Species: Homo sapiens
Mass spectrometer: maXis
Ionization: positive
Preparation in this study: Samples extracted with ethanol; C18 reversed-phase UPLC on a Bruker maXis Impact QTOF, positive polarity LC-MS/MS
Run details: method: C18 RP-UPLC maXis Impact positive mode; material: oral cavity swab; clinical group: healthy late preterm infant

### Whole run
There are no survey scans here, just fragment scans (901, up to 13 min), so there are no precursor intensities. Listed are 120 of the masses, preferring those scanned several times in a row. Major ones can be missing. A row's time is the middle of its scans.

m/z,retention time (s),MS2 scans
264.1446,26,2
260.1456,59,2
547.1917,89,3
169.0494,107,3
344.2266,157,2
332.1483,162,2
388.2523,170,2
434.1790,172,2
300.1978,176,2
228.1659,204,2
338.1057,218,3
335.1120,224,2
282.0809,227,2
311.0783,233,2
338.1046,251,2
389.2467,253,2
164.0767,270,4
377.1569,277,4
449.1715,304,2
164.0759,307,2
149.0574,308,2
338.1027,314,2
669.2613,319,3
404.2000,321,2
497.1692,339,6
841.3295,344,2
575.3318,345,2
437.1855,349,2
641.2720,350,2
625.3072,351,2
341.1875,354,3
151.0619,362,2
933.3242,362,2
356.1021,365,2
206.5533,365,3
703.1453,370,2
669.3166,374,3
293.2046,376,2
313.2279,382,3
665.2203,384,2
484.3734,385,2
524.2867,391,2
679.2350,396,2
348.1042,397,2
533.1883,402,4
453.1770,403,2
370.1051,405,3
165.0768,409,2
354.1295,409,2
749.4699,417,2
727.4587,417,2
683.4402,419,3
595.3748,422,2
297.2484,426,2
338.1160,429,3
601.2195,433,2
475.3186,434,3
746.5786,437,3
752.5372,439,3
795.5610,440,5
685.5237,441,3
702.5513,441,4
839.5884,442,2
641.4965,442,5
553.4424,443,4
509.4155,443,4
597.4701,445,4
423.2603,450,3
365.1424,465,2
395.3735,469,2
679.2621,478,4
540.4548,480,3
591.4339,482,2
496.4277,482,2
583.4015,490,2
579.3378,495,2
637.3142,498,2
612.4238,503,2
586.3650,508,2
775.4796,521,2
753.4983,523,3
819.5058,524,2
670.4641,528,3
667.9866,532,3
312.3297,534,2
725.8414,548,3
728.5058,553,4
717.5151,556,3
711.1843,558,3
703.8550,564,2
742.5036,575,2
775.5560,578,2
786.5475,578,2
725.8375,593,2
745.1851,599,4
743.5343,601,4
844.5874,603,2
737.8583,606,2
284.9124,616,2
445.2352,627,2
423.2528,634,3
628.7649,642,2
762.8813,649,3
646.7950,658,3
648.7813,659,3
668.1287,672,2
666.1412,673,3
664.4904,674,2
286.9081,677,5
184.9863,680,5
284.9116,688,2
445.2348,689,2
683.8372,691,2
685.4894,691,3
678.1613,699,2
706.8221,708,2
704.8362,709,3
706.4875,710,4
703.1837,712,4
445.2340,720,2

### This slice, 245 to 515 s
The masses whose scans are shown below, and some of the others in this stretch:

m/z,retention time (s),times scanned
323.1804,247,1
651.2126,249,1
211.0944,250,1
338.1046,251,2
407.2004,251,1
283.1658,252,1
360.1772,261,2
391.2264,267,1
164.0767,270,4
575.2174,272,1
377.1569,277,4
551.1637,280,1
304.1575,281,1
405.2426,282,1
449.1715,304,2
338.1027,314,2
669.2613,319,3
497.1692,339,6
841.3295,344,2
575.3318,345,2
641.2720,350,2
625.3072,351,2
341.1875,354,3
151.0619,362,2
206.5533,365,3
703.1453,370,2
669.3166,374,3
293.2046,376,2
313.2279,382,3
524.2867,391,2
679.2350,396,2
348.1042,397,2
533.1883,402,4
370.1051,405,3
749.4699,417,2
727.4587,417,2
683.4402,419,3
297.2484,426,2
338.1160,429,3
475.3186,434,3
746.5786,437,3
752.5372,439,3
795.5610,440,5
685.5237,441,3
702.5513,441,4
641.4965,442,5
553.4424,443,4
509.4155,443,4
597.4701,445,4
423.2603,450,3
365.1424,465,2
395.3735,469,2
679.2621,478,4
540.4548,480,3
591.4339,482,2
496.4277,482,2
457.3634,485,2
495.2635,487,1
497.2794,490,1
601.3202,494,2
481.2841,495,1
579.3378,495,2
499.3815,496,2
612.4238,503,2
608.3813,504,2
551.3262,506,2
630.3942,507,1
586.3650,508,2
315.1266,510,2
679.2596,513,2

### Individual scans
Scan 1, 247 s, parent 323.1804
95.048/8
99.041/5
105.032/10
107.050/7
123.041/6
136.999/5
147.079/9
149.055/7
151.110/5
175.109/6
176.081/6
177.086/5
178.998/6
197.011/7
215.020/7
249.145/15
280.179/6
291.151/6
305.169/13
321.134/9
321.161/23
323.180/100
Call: Ion C16H28NaO5+, likely [M+Na]+ of C16H28O5; structure open. A better scan would help confirm this.
Assigned peaks:
323.180: precursor
305.169: C16H26NaO4+ loss of H2O
249.145: C13H22NaO3+ loss of C3H6O2
177.086: C9H14NaO2+
175.109: C10H16NaO+
123.041: C5H8NaO2+
107.050: C7H7O+
99.041: C3H8NaO2+

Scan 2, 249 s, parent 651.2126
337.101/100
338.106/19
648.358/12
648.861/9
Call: Best ion formula, uncertain: C36H36NaO10+.

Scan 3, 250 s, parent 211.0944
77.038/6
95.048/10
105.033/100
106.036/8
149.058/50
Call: Likely 2-(2-Hydroxyethoxy)ethyl benzoate, O=C(OCCOCCO)c1ccccc1 (C11H14O4, [M+H]+). Likely class: Benzene and substituted derivatives.
Ranked candidates for C11H14O4 [M+H]+:
2-(2-Hydroxyethoxy)ethyl benzoate, O=C(OCCOCCO)c1ccccc1, p=75%
something else, p=25%
Assigned peaks:
149.058: C9H9O2+ loss of C2H6O2
105.033: C7H5O+ benzoyl
95.048: C6H7O+
77.038: C6H5+ phenyl

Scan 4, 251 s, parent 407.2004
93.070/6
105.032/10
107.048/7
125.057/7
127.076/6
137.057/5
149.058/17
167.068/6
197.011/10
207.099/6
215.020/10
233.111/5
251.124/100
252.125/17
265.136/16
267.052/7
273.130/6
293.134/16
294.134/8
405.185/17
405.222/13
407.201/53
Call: Best ion formula, uncertain: C20H32NaO7+.
Assigned peaks:
407.201: precursor
251.124: C12H20NaO4+
215.020: C8H7O7+
137.057: C6H10NaO2+
127.076: C7H11O2+
125.057: C5H10NaO2+
93.070: C7H9+

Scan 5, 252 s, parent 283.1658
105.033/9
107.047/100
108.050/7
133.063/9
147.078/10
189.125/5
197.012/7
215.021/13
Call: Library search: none. Formula candidates: C14H23N2O4+, score 0.29.

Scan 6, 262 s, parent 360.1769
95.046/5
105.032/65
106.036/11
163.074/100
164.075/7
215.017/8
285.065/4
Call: [M+NH4]+ of C20H22O5; best candidate, uncertain: Di(propylene glycol) dibenzoate, CC(COCC(C)OC(=O)c1ccccc1)OC(=O)c1ccccc1. Likely class: Benzene and substituted derivatives.
Ranked candidates for C20H22O5 [M+NH4]+:
Di(propylene glycol) dibenzoate, CC(COCC(C)OC(=O)c1ccccc1)OC(=O)c1ccccc1, p=61%
2-(2-benzoyloxypropoxy)propyl benzoate, CC(COC(=O)c1ccccc1)OCC(C)OC(=O)c1ccccc1, p=14%
2-(1-benzoyloxypropan-2-yloxy)propyl benzoate, CC(COC(=O)c1ccccc1)OC(C)COC(=O)c1ccccc1, p=6%
3-(3-benzoyloxypropoxy)propyl benzoate, O=C(OCCCOCCCOC(=O)c1ccccc1)c1ccccc1, p=4%
something else, p=15%
Assigned peaks:
163.074: C10H11O2+
105.032: C7H5O+

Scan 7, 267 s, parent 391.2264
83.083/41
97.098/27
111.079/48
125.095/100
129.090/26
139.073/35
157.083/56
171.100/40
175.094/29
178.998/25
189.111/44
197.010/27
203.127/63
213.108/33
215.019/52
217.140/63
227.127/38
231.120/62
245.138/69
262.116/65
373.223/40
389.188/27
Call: [M+H]+ of C20H32F2O5; probably Lubiprostone, CCCCC(F)(F)C1(O)CCC2C(CC(=O)C2CCCCCCC(=O)O)O1 or a near isomer. A better scan would help confirm this.
Ranked candidates for C20H32F2O5 [M+H]+:
Lubiprostone, CCCCC(F)(F)C1(O)CCC2C(CC(=O)C2CCCCCCC(=O)O)O1, p=11%
something else, p=89%
Assigned peaks:
245.138: C12H21O5+
217.140: C12H19F2O+
203.127: C10H19O4+
189.111: C9H17O4+
171.100: C9H15O3+
157.083: C9H11F2+
129.090: C7H13O2+
125.095: C8H13O+
111.079: C7H11O+

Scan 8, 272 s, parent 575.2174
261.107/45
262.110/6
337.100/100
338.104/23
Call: Best ion formula, uncertain: C31H36NaO9+.
Assigned peaks:
337.100: C18H18NaO5+
261.107: C13H18NaO4+

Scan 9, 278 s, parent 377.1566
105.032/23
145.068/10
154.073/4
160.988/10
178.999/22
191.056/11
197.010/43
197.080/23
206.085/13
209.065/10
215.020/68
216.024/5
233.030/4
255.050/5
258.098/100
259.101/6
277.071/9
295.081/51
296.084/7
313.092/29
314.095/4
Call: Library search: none. Formula candidates: C16H29N2O4S2+, score 0.10.

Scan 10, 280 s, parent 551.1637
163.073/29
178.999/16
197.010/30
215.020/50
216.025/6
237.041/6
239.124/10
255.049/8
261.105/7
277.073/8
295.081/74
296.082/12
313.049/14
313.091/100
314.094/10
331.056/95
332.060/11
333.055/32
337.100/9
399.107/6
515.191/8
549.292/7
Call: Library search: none. Formula candidates: C23H27N4O12+, score 0.11.

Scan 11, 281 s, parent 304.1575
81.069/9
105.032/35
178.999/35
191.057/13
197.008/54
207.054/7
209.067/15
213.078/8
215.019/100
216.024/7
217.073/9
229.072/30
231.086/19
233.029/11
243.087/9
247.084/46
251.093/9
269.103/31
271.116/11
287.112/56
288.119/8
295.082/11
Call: Reads as calcium adduct ion (CaC16H26NO2+).

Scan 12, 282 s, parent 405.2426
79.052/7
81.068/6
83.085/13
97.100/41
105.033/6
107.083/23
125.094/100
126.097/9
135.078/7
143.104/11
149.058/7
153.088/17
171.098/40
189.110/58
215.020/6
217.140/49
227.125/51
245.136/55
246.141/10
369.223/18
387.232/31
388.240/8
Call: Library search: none. Formula candidates: C22H31F2N4O+, score 0.09. Mass differences fit H2O to 387.232, 2 H2O to 369.223. By mass alone: 97.100 C7H13+, 83.085 C6H11+.

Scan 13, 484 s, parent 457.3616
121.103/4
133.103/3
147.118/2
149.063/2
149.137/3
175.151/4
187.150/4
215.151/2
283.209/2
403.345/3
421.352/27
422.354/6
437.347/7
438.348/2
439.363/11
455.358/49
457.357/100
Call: Best ion formula, uncertain: C30H47O3+. What was isolated is the M+2 isotope of that ion.

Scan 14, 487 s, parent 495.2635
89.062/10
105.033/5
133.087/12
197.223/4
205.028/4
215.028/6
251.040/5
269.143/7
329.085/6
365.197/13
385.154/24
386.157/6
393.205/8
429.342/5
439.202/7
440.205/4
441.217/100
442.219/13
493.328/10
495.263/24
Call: Best ion formula, uncertain: C30H40O4P+. A better scan would help confirm this.
Ranked candidates for C30H39O4P [M+H]+:
tris(4-tert-butylphenyl) phosphate, CC(C)(C)c1ccc(OP(=O)(Oc2ccc(C(C)(C)C)cc2)Oc2ccc(C(C)(C)C)cc2)cc1, p=22%
tris[4-(2-methylpropyl)phenyl] phosphate, CC(C)Cc1ccc(OP(=O)(Oc2ccc(CC(C)C)cc2)Oc2ccc(CC(C)C)cc2)cc1, p=8%
Tris(tert-butylphenyl) phosphate, CC(C)(C)c1ccccc1OP(=O)(Oc1ccccc1C(C)(C)C)Oc1ccccc1C(C)(C)C, p=3%
something else, p=67%
Assigned peaks:
495.263: precursor
441.217: C26H34O4P+ loss of C4H6
439.202: C26H32O4P+ loss of C4H8
385.154: C22H26O4P+
105.033: C7H5O+

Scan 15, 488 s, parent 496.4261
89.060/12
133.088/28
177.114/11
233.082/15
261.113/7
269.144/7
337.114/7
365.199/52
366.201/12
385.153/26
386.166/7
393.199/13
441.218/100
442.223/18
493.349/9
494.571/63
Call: Best ion formula, uncertain: C26H58NO7+. A better scan would help confirm this. Much of the strong signal is not assigned to this ion.

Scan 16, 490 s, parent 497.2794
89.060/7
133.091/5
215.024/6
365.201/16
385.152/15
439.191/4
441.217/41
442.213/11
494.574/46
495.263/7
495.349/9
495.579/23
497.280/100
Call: Composition C28H43NaO4P+; not identified further. Another ion of the same compound would help confirm this.

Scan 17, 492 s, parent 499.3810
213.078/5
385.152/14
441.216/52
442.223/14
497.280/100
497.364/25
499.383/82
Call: Best ion formula, uncertain: C32H51O4+. A better scan would help confirm this. Much of the strong signal is not assigned to this ion.

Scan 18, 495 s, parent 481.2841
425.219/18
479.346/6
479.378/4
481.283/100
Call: Best ion formula, uncertain: C32H37N2O2+. A better scan would help confirm this.
Ranked candidates for C32H36N2O2 [M+H]+:
4-[4-(4-butoxyanilino)phenyl]-N-(4-butoxyphenyl)aniline, CCCCOc1ccc(Nc2ccc(-c3ccc(Nc4ccc(OCCCC)cc4)cc3)cc2)cc1, p=6%
CCCCn1c2cc3c(=O)c4c(C)cc(C)cc4n(CCCC)c3cc2c(=O)c2c(C)cc(C)cc21, p=5%
2,5,9-tributyl-12H-quinolino[2,3-b]acridine-7,14-dione, CCCCc1ccc2[nH]c3cc4c(=O)c5cc(CCCC)ccc5n(CCCC)c4cc3c(=O)c2c1, p=3%
something else, p=86%
Assigned peaks:
481.283: precursor
425.219: C28H29N2O2+ loss of C4H8

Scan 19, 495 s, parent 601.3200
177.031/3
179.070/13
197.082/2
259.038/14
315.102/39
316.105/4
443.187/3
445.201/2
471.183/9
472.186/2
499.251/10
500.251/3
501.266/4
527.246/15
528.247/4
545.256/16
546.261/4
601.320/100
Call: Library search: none. Formula candidates: C37H45O7+, score 0.12. Mass differences fit C4H8 to 545.256.

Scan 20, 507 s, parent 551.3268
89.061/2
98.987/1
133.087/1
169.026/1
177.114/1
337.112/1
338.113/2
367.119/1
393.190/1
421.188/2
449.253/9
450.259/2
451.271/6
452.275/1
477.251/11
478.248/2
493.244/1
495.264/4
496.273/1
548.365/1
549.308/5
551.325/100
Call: Ion C33H44FN2O4+, likely [M+H]+ of C33H43FN2O4; structure open. A better scan would help confirm this.
Ranked candidates for C33H43FN2O4 [M+H]+:
Cc1nc2c(cc(C3CCC(C)(C)CC3)n2C)c(-c2cc(F)c3c(c2C)CCCO3)c1C(OC(C)(C)C)C(=O)O, p=27%
something else, p=73%
Assigned peaks:
551.325: precursor
495.264: C29H36FN2O4+ loss of C4H8
493.244: C29H34FN2O4+ loss of C4H10
477.251: C29H34FN2O3+ loss of C4H10O
449.253: C31H33N2O+
421.188: C25H26FN2O3+
393.190: C25H26FO3+
98.987: C4FO2+

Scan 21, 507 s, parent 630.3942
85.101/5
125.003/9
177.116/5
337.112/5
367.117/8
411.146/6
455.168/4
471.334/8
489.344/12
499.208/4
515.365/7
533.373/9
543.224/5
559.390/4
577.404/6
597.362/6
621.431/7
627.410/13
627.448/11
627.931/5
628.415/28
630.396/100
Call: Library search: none. No formula scored well. By mass alone: 85.101 C6H13+.

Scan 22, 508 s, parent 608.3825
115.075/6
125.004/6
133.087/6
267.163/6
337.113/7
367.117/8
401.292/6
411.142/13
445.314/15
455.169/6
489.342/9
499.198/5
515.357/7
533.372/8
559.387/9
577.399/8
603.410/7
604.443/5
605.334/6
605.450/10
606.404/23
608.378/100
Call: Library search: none. No formula scored well.

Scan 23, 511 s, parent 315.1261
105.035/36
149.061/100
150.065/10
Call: Best ion formula, uncertain: C18H19O5+. Much of the strong signal is not assigned to this ion.

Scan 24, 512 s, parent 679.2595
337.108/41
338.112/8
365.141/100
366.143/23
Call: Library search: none. Formula candidates: C33H43O15+, score 0.44.

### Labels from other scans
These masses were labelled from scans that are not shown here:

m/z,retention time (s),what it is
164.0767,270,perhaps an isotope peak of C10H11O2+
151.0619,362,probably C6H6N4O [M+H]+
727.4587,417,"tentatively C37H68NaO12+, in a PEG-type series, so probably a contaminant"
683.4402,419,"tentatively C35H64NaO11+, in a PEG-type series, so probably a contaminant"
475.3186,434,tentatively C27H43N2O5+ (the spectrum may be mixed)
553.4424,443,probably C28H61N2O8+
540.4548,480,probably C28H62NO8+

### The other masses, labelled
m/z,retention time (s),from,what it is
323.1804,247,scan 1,probably C16H28O5 [M+Na]+
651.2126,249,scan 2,tentatively C36H36NaO10+
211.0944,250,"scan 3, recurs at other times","likely 2-(2-Hydroxyethoxy)ethyl benzoate, C11H14O4 [M+H]+, usually a lab contaminant (perhaps background, or a peak's tail)"
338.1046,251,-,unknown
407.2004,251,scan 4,tentatively C20H32NaO7+
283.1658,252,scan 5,unknown
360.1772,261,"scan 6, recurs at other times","tentatively Di(propylene glycol) dibenzoate, C20H22O5 [M+NH4]+, usually a lab contaminant (perhaps background, or a peak's tail)"
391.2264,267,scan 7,"likely Lubiprostone or an isomer, C20H32F2O5 [M+H]+"
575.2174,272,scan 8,tentatively C31H36NaO9+
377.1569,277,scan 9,unknown
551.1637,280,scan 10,unknown
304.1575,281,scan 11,probably a calcium adduct ion
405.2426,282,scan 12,unknown
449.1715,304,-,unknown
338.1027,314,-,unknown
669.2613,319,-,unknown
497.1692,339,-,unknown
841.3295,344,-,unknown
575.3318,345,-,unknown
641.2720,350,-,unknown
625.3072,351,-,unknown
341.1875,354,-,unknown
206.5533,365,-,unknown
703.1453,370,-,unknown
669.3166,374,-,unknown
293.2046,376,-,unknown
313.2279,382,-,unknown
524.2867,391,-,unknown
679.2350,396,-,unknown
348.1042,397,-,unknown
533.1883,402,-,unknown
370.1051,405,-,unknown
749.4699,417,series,"probably an ethoxylated polymer, in a series with steps of C2H4O"
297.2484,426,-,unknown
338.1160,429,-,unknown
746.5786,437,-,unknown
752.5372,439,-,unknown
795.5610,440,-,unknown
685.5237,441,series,"probably an ethoxylated polymer, in a series with steps of C2H4O"
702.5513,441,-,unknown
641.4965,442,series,"probably an ethoxylated polymer, in a series with steps of C2H4O"
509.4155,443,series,"probably an ethoxylated polymer, in a series with steps of C2H4O"
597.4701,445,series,"probably an ethoxylated polymer, in a series with steps of C2H4O"
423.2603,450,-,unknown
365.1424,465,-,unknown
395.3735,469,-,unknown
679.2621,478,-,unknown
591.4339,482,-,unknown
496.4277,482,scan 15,tentatively C26H58NO7+ (the spectrum may be mixed)
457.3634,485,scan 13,perhaps an isotope peak of C30H47O3+
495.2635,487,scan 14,tentatively C30H40O4P+
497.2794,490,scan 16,probably C28H43NaO4P+
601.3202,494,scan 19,unknown
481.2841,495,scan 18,tentatively C32H37N2O2+
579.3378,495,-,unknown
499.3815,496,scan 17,tentatively C32H51O4+ (the spectrum may be mixed)
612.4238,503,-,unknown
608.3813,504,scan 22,unknown
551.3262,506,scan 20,probably C33H43FN2O4 [M+H]+
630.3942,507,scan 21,unknown
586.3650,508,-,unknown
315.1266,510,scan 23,tentatively C18H19O5+ (the spectrum may be mixed)
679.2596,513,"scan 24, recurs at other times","unknown (perhaps background, or a peak's tail)"